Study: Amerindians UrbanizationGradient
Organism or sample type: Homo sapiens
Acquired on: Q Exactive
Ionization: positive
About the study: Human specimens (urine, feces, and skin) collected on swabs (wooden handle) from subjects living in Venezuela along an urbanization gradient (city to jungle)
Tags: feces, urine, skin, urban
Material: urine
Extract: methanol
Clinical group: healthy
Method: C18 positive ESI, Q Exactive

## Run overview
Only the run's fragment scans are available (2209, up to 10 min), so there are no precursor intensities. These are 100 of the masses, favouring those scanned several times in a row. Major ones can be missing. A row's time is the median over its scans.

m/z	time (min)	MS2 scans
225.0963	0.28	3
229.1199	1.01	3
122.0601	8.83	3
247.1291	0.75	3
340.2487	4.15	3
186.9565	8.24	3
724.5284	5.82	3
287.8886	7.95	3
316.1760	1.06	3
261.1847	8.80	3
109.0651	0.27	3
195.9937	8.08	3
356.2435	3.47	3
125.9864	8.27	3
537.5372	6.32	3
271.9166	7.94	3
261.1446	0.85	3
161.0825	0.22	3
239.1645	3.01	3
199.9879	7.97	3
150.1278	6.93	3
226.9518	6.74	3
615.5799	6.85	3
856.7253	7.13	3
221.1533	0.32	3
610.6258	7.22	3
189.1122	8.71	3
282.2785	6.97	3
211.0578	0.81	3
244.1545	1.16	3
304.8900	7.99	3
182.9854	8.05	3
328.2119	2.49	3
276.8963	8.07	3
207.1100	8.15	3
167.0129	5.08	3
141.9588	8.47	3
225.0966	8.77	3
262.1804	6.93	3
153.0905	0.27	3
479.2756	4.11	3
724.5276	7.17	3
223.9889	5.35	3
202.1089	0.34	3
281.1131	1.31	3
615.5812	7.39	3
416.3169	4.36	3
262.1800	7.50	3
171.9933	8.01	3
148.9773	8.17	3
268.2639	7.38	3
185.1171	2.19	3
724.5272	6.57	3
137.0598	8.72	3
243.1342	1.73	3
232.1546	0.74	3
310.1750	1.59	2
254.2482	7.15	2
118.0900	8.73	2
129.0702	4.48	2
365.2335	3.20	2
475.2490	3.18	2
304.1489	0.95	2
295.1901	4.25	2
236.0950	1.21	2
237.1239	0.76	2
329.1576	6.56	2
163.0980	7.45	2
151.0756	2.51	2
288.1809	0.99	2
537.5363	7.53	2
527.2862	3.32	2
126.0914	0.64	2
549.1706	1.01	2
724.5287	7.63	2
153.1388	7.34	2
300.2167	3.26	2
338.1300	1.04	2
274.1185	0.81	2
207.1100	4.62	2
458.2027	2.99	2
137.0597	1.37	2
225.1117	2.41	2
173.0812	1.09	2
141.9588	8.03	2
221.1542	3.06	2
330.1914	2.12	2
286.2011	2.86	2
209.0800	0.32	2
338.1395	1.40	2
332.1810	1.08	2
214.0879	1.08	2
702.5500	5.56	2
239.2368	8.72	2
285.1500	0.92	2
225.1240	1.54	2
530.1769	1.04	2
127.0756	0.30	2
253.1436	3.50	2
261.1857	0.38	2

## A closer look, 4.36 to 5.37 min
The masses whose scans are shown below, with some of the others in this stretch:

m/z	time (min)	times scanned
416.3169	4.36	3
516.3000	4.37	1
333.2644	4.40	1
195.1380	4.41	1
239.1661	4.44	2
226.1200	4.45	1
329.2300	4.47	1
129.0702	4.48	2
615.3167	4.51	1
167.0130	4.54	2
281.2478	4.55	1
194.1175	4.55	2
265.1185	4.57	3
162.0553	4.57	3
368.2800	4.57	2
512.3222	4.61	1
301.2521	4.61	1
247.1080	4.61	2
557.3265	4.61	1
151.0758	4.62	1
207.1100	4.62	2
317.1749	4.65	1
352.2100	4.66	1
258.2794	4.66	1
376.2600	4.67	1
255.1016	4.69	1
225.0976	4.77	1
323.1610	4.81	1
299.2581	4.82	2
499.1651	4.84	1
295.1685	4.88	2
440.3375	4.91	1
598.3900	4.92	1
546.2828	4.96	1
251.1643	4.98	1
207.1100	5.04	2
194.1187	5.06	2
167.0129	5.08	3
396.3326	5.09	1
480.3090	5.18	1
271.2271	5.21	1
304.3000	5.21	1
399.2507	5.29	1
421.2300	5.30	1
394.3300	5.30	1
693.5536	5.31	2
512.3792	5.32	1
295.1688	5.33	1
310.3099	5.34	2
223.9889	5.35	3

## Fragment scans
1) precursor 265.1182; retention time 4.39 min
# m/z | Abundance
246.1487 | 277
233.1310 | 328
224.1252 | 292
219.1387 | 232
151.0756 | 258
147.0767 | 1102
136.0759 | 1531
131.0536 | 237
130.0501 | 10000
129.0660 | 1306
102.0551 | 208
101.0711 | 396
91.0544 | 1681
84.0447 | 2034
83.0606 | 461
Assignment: Neutral formula C13H16N2O4 ([M+H]+); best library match Phenylacetylglutamine, SMILES O=C(Cc1ccccc1)NC(CCC(N)=O)C(=O)O.
Assigned peaks:
- m/z 83.0606 C4H7N2+
- m/z 84.0447 C4H6NO+
- m/z 91.0544 C7H7+ benzyl/tropylium
- m/z 101.0711 C4H9N2O+
- m/z 102.0551 C4H8NO2+
- m/z 129.0660 C5H9N2O2+
- m/z 130.0501 C5H8NO3+ (*C(CCC(N)=O)C(=O)O)
- m/z 136.0759 C8H10NO+ (*NC(=O)Cc1ccccc1)
- m/z 147.0767 C5H11N2O3+ (*NC(CCC(N)=O)C(=O)O)

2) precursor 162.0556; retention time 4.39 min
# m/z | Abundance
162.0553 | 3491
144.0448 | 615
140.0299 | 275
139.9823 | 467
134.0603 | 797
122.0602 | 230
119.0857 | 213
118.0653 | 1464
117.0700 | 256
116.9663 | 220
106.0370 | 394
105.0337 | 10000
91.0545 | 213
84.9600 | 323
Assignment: Composition C9H8NO2+; not identified further.
Candidates, with the chance of each:
- 2-phenyloxazol-5(4H)-one, O=C1CN=C(c2ccccc2)O1 as [M+H]+, p=0.14
- Hippuric acid, O=C(O)CNC(=O)c1ccccc1 as [M+H-H2O]+, p=0.05
- not listed, p=0.81
Assigned peaks:
- m/z 105.0337 C7H5O+ (C2H3NO lost)
- m/z 118.0653 C8H8N+ (CO2 lost)
- m/z 134.0603 C8H8NO+ (CO lost)
- m/z 144.0448 C9H6NO+ (H2O lost)
- m/z 162.0553 C9H8NO2+ (precursor)

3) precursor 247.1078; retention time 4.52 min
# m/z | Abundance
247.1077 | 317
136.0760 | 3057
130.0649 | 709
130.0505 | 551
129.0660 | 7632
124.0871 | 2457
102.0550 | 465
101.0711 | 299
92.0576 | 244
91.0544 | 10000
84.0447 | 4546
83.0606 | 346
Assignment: Putatively Antineoplaston A10 (C13H14N2O3, [M+H]+): O=C1CCC(NC(=O)Cc2ccccc2)C(=O)N1.
Assigned peaks:
- m/z 83.0606 C4H7N2+
- m/z 84.0447 C4H6NO+
- m/z 91.0544 C7H7+ benzyl/tropylium
- m/z 101.0711 C4H9N2O+
- m/z 129.0660 C5H9N2O2+ (*NC1CCC(=O)NC1=O)
- m/z 136.0760 C8H10NO+ (*NC(=O)Cc1ccccc1)
- m/z 247.1077 C13H15N2O3+ (precursor)

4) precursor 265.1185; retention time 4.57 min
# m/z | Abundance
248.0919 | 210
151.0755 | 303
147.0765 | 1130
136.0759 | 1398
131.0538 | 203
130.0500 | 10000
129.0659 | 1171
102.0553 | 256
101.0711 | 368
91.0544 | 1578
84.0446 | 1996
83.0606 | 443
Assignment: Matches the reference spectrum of Phenylacetylglutamine. Formula C13H16N2O4, ion [M+H]+, structure NC(=O)CCC(NC(=O)Cc1ccccc1)C(=O)O.
Assigned peaks:
- m/z 83.0606 C4H7N2+
- m/z 84.0446 C4H6NO+
- m/z 91.0544 C7H7+ benzyl/tropylium
- m/z 101.0711 C4H9N2O+
- m/z 102.0553 C4H8NO2+
- m/z 129.0659 C5H9N2O2+
- m/z 130.0500 C5H8NO3+ (*C(CCC(N)=O)C(=O)O)
- m/z 136.0759 C8H10NO+ (*NC(=O)Cc1ccccc1)
- m/z 147.0765 C5H11N2O3+ (*NC(CCC(N)=O)C(=O)O)
- m/z 248.0919 C13H14NO4+ (NH3 lost)

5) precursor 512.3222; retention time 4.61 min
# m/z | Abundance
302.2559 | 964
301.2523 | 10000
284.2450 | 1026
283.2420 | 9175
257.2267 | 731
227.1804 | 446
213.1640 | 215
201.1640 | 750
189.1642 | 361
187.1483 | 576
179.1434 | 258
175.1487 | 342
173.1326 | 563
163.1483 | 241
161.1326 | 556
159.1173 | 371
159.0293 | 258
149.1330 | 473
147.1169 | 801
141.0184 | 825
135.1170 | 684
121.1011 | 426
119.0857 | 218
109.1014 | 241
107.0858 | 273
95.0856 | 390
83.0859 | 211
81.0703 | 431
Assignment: C27H46NO8+; most likely C27H42O8 as [M+NH4]+. No structure assigned.
Candidates for C27H42O8 [M+NH4]+, with the chance of each:
- CC(=O)C1CCC2C3CCC4CC(OC5OC(C(=O)O)C(O)C(O)C5O)CCC4(C)C3CCC12C (in silico), p=0.19
- not listed, p=0.81
Assigned peaks:
- m/z 81.0703 C6H9+
- m/z 121.1011 C9H13+
- m/z 135.1170 C10H15+
- m/z 141.0184 C6H5O4+
- m/z 147.1169 C11H15+
- m/z 149.1330 C11H17+
- m/z 161.1326 C12H17+
- m/z 173.1326 C13H17+
- m/z 187.1483 C14H19+
- m/z 201.1640 C15H21+
- m/z 227.1804 C17H23+
- m/z 257.2267 C19H29+
- m/z 283.2420 C21H31+
- m/z 301.2523 C21H33O+

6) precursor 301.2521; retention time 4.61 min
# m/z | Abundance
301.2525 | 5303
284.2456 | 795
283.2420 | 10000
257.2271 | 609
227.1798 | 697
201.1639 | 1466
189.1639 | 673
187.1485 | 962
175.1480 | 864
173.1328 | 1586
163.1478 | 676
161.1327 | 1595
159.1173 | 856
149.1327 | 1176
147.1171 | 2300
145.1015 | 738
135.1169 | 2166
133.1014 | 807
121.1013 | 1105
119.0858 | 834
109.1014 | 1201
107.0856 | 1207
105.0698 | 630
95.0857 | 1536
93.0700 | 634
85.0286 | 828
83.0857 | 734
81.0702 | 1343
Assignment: Composition C21H33O+; not identified further.
Assigned peaks:
- m/z 81.0702 C6H9+
- m/z 83.0857 C6H11+
- m/z 93.0700 C7H9+
- m/z 95.0857 C7H11+
- m/z 105.0698 C8H9+
- m/z 107.0856 C8H11+
- m/z 109.1014 C8H13+
- m/z 119.0858 C9H11+
- m/z 121.1013 C9H13+
- m/z 133.1014 C10H13+
- m/z 135.1169 C10H15+
- m/z 145.1015 C11H13+
- m/z 147.1171 C11H15+
- m/z 149.1327 C11H17+
- m/z 159.1173 C12H15+
- m/z 161.1327 C12H17+
- m/z 163.1478 C12H19+
- m/z 173.1328 C13H17+
- m/z 175.1480 C13H19+
- m/z 187.1485 C14H19+
- m/z 189.1639 C14H21+
- m/z 201.1639 C15H21+
- m/z 227.1798 C17H23+ (C4H10O lost)
- m/z 257.2271 C19H29+ (C2H4O lost)
- m/z 283.2420 C21H31+ (H2O lost)
- m/z 301.2525 C21H33O+ (precursor)

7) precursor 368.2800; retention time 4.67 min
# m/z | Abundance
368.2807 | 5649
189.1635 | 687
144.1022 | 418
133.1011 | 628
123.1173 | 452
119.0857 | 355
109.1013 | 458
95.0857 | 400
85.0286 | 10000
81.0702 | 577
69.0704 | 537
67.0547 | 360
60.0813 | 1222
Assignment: Level 3: CAR 14:2 | C21H37NO4 | [M+H]+.
Assigned peaks:
- m/z 60.0813 C3H10N+
- m/z 69.0704 C5H9+
- m/z 81.0702 C6H9+
- m/z 85.0286 C4H5O2+
- m/z 109.1013 C8H13+
- m/z 123.1173 C9H15+
- m/z 133.1011 C10H13+
- m/z 144.1022 C7H14NO2+
- m/z 189.1635 C14H21+
- m/z 368.2807 C21H38NO4+ (precursor)

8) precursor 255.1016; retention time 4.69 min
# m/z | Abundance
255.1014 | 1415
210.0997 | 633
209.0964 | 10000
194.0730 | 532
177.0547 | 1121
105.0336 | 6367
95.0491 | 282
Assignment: Putatively Ketoprofen (C16H14O3, [M+H]+): CC(C(=O)O)c1cccc(C(=O)c2ccccc2)c1.
Assigned peaks:
- m/z 105.0336 C7H5O+ benzoyl
- m/z 177.0547 C10H9O3+ (*C(=O)c1cccc(C(C)C(=O)O)c1)
- m/z 209.0964 C15H13O+ (CH2O2 lost)
- m/z 255.1014 C16H15O3+ (precursor)

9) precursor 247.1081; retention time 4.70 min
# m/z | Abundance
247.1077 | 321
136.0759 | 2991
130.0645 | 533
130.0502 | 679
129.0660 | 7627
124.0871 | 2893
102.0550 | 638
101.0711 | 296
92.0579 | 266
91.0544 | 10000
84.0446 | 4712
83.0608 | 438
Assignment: Antineoplaston A10, C13H14N2O3, [M+H]+, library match (level 2). SMILES O=C1CCC(NC(=O)Cc2ccccc2)C(=O)N1.
Assigned peaks:
- m/z 83.0608 C4H7N2+
- m/z 84.0446 C4H6NO+
- m/z 91.0544 C7H7+ benzyl/tropylium
- m/z 101.0711 C4H9N2O+
- m/z 129.0660 C5H9N2O2+ (*NC1CCC(=O)NC1=O)
- m/z 136.0759 C8H10NO+ (*NC(=O)Cc1ccccc1)
- m/z 247.1077 C13H15N2O3+ (precursor)

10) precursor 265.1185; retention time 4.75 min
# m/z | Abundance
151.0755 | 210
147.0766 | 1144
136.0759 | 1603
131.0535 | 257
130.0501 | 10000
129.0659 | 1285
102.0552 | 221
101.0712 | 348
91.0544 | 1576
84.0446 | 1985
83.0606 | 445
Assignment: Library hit: Phenylacetylglutamine; C13H16N2O4; [M+H]+; NC(=O)CCC(NC(=O)Cc1ccccc1)C(=O)O.
Assigned peaks:
- m/z 83.0606 C4H7N2+
- m/z 84.0446 C4H6NO+
- m/z 91.0544 C7H7+ benzyl/tropylium
- m/z 101.0712 C4H9N2O+
- m/z 102.0552 C4H8NO2+
- m/z 129.0659 C5H9N2O2+
- m/z 130.0501 C5H8NO3+ (*C(CCC(N)=O)C(=O)O)
- m/z 136.0759 C8H10NO+ (*NC(=O)Cc1ccccc1)
- m/z 147.0766 C5H11N2O3+ (*NC(CCC(N)=O)C(=O)O)

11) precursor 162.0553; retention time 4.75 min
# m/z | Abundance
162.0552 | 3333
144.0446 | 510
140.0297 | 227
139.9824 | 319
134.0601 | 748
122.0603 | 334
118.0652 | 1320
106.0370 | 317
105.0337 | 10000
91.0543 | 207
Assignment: Composition C9H8NO2+; not identified further.
Assigned peaks:
- m/z 105.0337 C7H5O+ (C2H3NO lost)
- m/z 118.0652 C8H8N+ (CO2 lost)
- m/z 134.0601 C8H8NO+ (CO lost)
- m/z 144.0446 C9H6NO+ (H2O lost)
- m/z 162.0552 C9H8NO2+ (precursor)

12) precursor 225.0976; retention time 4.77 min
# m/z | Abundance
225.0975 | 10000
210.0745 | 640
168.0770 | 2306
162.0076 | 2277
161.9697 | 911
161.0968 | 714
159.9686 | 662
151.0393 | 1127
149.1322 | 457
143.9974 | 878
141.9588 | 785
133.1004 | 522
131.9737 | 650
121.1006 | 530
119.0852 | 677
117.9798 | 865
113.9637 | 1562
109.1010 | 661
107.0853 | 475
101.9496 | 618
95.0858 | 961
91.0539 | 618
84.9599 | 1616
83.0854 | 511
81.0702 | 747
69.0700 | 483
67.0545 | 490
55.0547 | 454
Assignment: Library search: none. No confident formula. By mass alone: 168.0770 C7H10N3O2+, 121.1006 C9H13+, 119.0852 C9H11+, 107.0853 C8H11+, 91.0539 C7H7+, 55.0547 C4H7+. Possible markers: 91.0539 (benzyl or tropylium).

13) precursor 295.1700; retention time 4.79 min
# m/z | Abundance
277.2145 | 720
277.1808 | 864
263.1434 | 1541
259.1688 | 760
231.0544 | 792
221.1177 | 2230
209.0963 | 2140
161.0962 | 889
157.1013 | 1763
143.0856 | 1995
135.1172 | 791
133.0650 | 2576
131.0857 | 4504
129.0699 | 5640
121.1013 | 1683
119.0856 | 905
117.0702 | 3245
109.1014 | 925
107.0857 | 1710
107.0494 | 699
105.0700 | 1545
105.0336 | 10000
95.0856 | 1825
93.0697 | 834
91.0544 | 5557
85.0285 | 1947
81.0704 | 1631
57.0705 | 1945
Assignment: Composition C20H23O2+; not identified further.
Assigned peaks:
- m/z 57.0705 C4H9+
- m/z 81.0704 C6H9+
- m/z 85.0285 C4H5O2+
- m/z 91.0544 C7H7+
- m/z 93.0697 C7H9+
- m/z 95.0856 C7H11+
- m/z 105.0336 C7H5O+
- m/z 105.0700 C8H9+
- m/z 107.0494 C7H7O+
- m/z 107.0857 C8H11+
- m/z 109.1014 C8H13+
- m/z 117.0702 C9H9+
- m/z 119.0856 C9H11+
- m/z 121.1013 C9H13+
- m/z 129.0699 C10H9+
- m/z 131.0857 C10H11+
- m/z 133.0650 C9H9O+
- m/z 135.1172 C10H15+
- m/z 143.0856 C11H11+
- m/z 157.1013 C12H13+
- m/z 161.0962 C11H13O+
- m/z 209.0963 C15H13O+ (C5H10O lost)
- m/z 263.1434 C19H19O+ (CH4O lost)

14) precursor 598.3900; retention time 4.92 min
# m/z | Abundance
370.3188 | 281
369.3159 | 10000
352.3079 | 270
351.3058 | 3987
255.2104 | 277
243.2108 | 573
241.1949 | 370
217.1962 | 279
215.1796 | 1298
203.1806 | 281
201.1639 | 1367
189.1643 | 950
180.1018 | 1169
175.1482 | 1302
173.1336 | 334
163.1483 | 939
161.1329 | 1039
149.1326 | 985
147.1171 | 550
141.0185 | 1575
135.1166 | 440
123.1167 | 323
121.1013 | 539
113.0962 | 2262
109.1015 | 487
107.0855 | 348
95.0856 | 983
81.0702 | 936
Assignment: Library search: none. Ranked ion formulas (unconfirmed): C39H52NO4+ 0.62. Under C39H52NO4+: assigned product ions: 369.3159 C26H41O+, 351.3058 C26H39+, 243.2108 C18H27+, 215.1796 C16H23+, 201.1639 C15H21+, 189.1643 C14H21+, 180.1018 C10H14NO2+, 175.1482 C13H19+, 163.1483 C12H19+, 161.1329 C12H17+, 149.1326 C11H17+, 147.1171 C11H15+, 141.0185 C6H5O4+, 135.1166 C10H15+, 121.1013 C9H13+, 113.0962 C7H13O+, 109.1015 C8H13+, 95.0856 C7H11+, 81.0702 C6H9+.

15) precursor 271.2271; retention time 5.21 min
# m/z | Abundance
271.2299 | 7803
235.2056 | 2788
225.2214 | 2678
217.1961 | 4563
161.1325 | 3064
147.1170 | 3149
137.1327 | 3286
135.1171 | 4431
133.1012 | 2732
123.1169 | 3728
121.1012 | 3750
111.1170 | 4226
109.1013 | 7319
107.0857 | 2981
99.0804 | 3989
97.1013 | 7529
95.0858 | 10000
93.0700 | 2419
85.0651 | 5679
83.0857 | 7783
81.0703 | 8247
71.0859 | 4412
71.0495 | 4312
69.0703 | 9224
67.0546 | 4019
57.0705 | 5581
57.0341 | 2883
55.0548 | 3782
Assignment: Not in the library, but it fragments like FA 18:2;O offset by -26.0157 = -C2H2. Ion C16H31O3+, neutral C16H30O3. Suggests C2H2 fewer. The scaffold is a hypothesis.
Assigned peaks:
- m/z 55.0548 C4H7+
- m/z 57.0341 C3H5O+
- m/z 57.0705 C4H9+
- m/z 67.0546 C5H7+
- m/z 69.0703 C5H9+
- m/z 71.0495 C4H7O+
- m/z 71.0859 C5H11+
- m/z 81.0703 C6H9+
- m/z 83.0857 C6H11+
- m/z 85.0651 C5H9O+
- m/z 93.0700 C7H9+
- m/z 95.0858 C7H11+
- m/z 97.1013 C7H13+
- m/z 99.0804 C6H11O+
- m/z 107.0857 C8H11+
- m/z 109.1013 C8H13+
- m/z 111.1170 C8H15+
- m/z 121.1012 C9H13+
- m/z 123.1169 C9H15+
- m/z 133.1012 C10H13+
- m/z 135.1171 C10H15+
- m/z 137.1327 C10H17+
- m/z 147.1170 C11H15+
- m/z 217.1961 C16H25+ (3 H2O lost)
- m/z 235.2056 C16H27O+ (2 H2O lost)
- m/z 271.2299 C16H31O3+ (precursor)

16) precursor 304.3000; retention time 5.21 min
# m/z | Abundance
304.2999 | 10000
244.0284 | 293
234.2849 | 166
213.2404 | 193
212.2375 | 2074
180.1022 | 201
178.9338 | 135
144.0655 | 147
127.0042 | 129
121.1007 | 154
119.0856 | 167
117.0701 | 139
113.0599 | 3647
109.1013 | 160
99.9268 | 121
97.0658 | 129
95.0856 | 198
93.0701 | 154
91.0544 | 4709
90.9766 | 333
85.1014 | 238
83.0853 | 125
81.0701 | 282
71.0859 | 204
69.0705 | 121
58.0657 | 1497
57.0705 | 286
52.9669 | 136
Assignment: [M]+ of C21H38N: Benzododecinium, CCCCCCCCCCCC[N+](C)(C)Cc1ccccc1, or an isomer much like it. Likely class: Benzene and substituted derivatives.
Assigned peaks:
- m/z 57.0705 C4H9+
- m/z 58.0657 C3H8N+
- m/z 71.0859 C5H11+
- m/z 81.0701 C6H9+
- m/z 85.1014 C6H13+
- m/z 91.0544 C7H7+
- m/z 95.0856 C7H11+
- m/z 212.2375 C14H30N+ (C7H8 lost)
- m/z 304.2999 C21H38N+ (precursor)

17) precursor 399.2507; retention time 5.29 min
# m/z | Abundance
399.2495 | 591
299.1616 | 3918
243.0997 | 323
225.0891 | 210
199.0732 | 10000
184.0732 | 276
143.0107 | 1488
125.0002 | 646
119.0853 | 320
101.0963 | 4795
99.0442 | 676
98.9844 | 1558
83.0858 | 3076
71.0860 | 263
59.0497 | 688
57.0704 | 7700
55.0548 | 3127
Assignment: [M+H]+ of C18H39O7P: Tri(butoxyethyl)phosphate, CCCCOCCOP(=O)(OCCOCCCC)OCCOCCCC.
Candidates for C18H39O7P [M+H]+, with the chance of each:
- Tri(butoxyethyl)phosphate, CCCCOCCOP(=O)(OCCOCCCC)OCCOCCCC, p=0.97
- not listed, p=0.03
Assigned peaks:
- m/z 55.0548 C4H7+
- m/z 57.0704 C4H9+ (*CCCC)
- m/z 59.0497 C3H7O+
- m/z 83.0858 C6H11+
- m/z 98.9844 H4O4P+
- m/z 99.0442 C5H7O2+
- m/z 101.0963 C6H13O+ (*CCOCCCC)
- m/z 125.0002 C2H6O4P+
- m/z 143.0107 C2H8O5P+
- m/z 199.0732 C6H16O5P+
- m/z 299.1616 C12H28O6P+ (*OP(=O)(OCCOCCCC)OCCOCCCC)
- m/z 399.2495 C18H40O7P+ (precursor)

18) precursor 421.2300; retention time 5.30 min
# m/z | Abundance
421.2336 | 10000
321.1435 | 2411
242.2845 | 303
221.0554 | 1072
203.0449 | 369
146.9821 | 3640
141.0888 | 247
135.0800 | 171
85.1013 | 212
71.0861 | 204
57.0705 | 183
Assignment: C18H39NaO7P+; most likely C18H39O7P as [M+Na]+. No structure assigned.
Candidates for C18H39O7P [M+Na]+, with the chance of each:
- Tri(butoxyethyl)phosphate, CCCCOCCOP(=O)(OCCOCCCC)OCCOCCCC, p=0.17
- not listed, p=0.83
Assigned peaks:
- m/z 57.0705 C4H9+
- m/z 71.0861 C5H11+
- m/z 85.1013 C6H13+
- m/z 135.0800 C9H11O+
- m/z 141.0888 C6H14NaO2+
- m/z 146.9821 C2H5NaO4P+
- m/z 203.0449 C6H13NaO4P+
- m/z 221.0554 C6H15NaO5P+
- m/z 321.1435 C12H27NaO6P+
- m/z 421.2336 C18H39NaO7P+ (precursor)

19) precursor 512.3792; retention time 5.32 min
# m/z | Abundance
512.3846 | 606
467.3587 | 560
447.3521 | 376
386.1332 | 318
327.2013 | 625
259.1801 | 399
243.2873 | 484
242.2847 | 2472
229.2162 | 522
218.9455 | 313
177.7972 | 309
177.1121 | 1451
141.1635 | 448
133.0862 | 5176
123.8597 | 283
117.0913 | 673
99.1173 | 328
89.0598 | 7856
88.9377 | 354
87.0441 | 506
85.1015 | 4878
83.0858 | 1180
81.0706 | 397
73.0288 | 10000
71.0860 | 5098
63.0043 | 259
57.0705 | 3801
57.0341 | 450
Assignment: Composition C25H54NO9+; not identified further.
Assigned peaks:
- m/z 57.0341 C3H5O+
- m/z 57.0705 C4H9+
- m/z 71.0860 C5H11+
- m/z 73.0288 C3H5O2+
- m/z 83.0858 C6H11+
- m/z 85.1015 C6H13+
- m/z 87.0441 C4H7O2+
- m/z 89.0598 C4H9O2+
- m/z 117.0913 C6H13O2+
- m/z 133.0862 C6H13O3+
- m/z 141.1635 C10H21+
- m/z 177.1121 C8H17O4+
- m/z 229.2162 C14H29O2+
- m/z 242.2847 C16H36N+
- m/z 327.2013 C14H31O8+
- m/z 467.3587 C24H51O8+ (CH3NO lost)
- m/z 512.3846 C25H54NO9+ (precursor)

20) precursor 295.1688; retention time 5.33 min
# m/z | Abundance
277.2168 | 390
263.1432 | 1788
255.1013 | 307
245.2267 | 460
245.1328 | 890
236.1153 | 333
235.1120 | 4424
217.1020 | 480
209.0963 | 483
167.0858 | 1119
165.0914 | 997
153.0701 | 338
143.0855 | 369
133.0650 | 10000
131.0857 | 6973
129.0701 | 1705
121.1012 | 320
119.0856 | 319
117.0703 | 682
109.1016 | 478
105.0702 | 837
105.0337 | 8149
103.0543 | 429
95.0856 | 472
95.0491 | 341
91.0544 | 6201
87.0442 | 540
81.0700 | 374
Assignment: C20H23O2+; most likely C20H22O2 as [M+H]+. No structure assigned.
Assigned peaks:
- m/z 87.0442 C4H7O2+
- m/z 91.0544 C7H7+
- m/z 95.0856 C7H11+
- m/z 103.0543 C8H7+
- m/z 105.0337 C7H5O+
- m/z 105.0702 C8H9+
- m/z 109.1016 C8H13+
- m/z 117.0703 C9H9+
- m/z 129.0701 C10H9+
- m/z 131.0857 C10H11+
- m/z 133.0650 C9H9O+
- m/z 165.0914 C10H13O2+
- m/z 167.0858 C13H11+
- m/z 209.0963 C15H13O+ (C5H10O lost)
- m/z 217.1020 C17H13+
- m/z 235.1120 C17H15O+ (C3H8O lost)
- m/z 245.1328 C19H17+
- m/z 263.1432 C19H19O+ (CH4O lost)

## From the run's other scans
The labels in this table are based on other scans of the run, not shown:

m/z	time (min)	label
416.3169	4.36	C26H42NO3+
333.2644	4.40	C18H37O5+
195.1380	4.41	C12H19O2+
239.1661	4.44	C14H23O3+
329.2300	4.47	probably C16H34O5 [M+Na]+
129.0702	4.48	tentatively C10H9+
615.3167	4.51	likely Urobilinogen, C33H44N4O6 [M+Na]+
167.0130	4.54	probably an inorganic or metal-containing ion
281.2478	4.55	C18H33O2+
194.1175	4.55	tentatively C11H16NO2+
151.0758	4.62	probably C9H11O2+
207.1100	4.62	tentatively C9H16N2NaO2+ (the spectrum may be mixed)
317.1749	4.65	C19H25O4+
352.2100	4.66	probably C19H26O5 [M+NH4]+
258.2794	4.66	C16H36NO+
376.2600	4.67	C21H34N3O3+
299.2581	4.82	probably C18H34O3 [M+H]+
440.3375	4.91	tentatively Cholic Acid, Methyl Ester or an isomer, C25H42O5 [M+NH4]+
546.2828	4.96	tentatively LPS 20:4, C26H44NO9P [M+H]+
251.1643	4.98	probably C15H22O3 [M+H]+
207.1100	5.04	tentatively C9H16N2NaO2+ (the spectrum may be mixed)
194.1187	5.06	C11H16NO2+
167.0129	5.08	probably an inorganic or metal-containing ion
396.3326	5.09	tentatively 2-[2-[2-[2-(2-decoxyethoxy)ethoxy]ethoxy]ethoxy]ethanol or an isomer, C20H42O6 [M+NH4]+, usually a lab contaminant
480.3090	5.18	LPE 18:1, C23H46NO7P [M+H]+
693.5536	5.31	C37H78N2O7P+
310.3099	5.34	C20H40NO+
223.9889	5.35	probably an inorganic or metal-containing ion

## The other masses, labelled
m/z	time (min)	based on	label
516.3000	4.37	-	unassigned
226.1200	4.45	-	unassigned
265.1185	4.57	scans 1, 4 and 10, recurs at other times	putatively Phenylacetylglutamine, C13H16N2O4 [M+H]+ (perhaps background, or a peak's tail)
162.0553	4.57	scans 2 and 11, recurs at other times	C9H8NO2+ (perhaps background, or a peak's tail)
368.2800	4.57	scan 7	CAR 14:2, C21H37NO4 [M+H]+
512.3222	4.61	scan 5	probably C27H42O8 [M+NH4]+
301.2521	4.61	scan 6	C21H33O+
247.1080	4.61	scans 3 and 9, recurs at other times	putatively Antineoplaston A10, C13H14N2O3 [M+H]+ (perhaps background, or a peak's tail)
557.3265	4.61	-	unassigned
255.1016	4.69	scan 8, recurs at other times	putatively Ketoprofen, C16H14O3 [M+H]+ (perhaps background, or a peak's tail)
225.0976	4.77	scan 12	unassigned
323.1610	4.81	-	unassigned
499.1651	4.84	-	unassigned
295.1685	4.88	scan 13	C20H23O2+
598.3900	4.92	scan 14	unassigned
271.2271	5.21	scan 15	C16H31O3+
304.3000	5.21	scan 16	Benzododecinium or an isomer, C21H38N [M]+, usually a lab contaminant
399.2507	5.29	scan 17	Tri(butoxyethyl)phosphate, C18H39O7P [M+H]+, usually a lab contaminant
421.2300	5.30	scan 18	probably C18H39O7P [M+Na]+
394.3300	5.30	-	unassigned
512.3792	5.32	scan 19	C25H54NO9+
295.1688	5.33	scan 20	probably C20H22O2 [M+H]+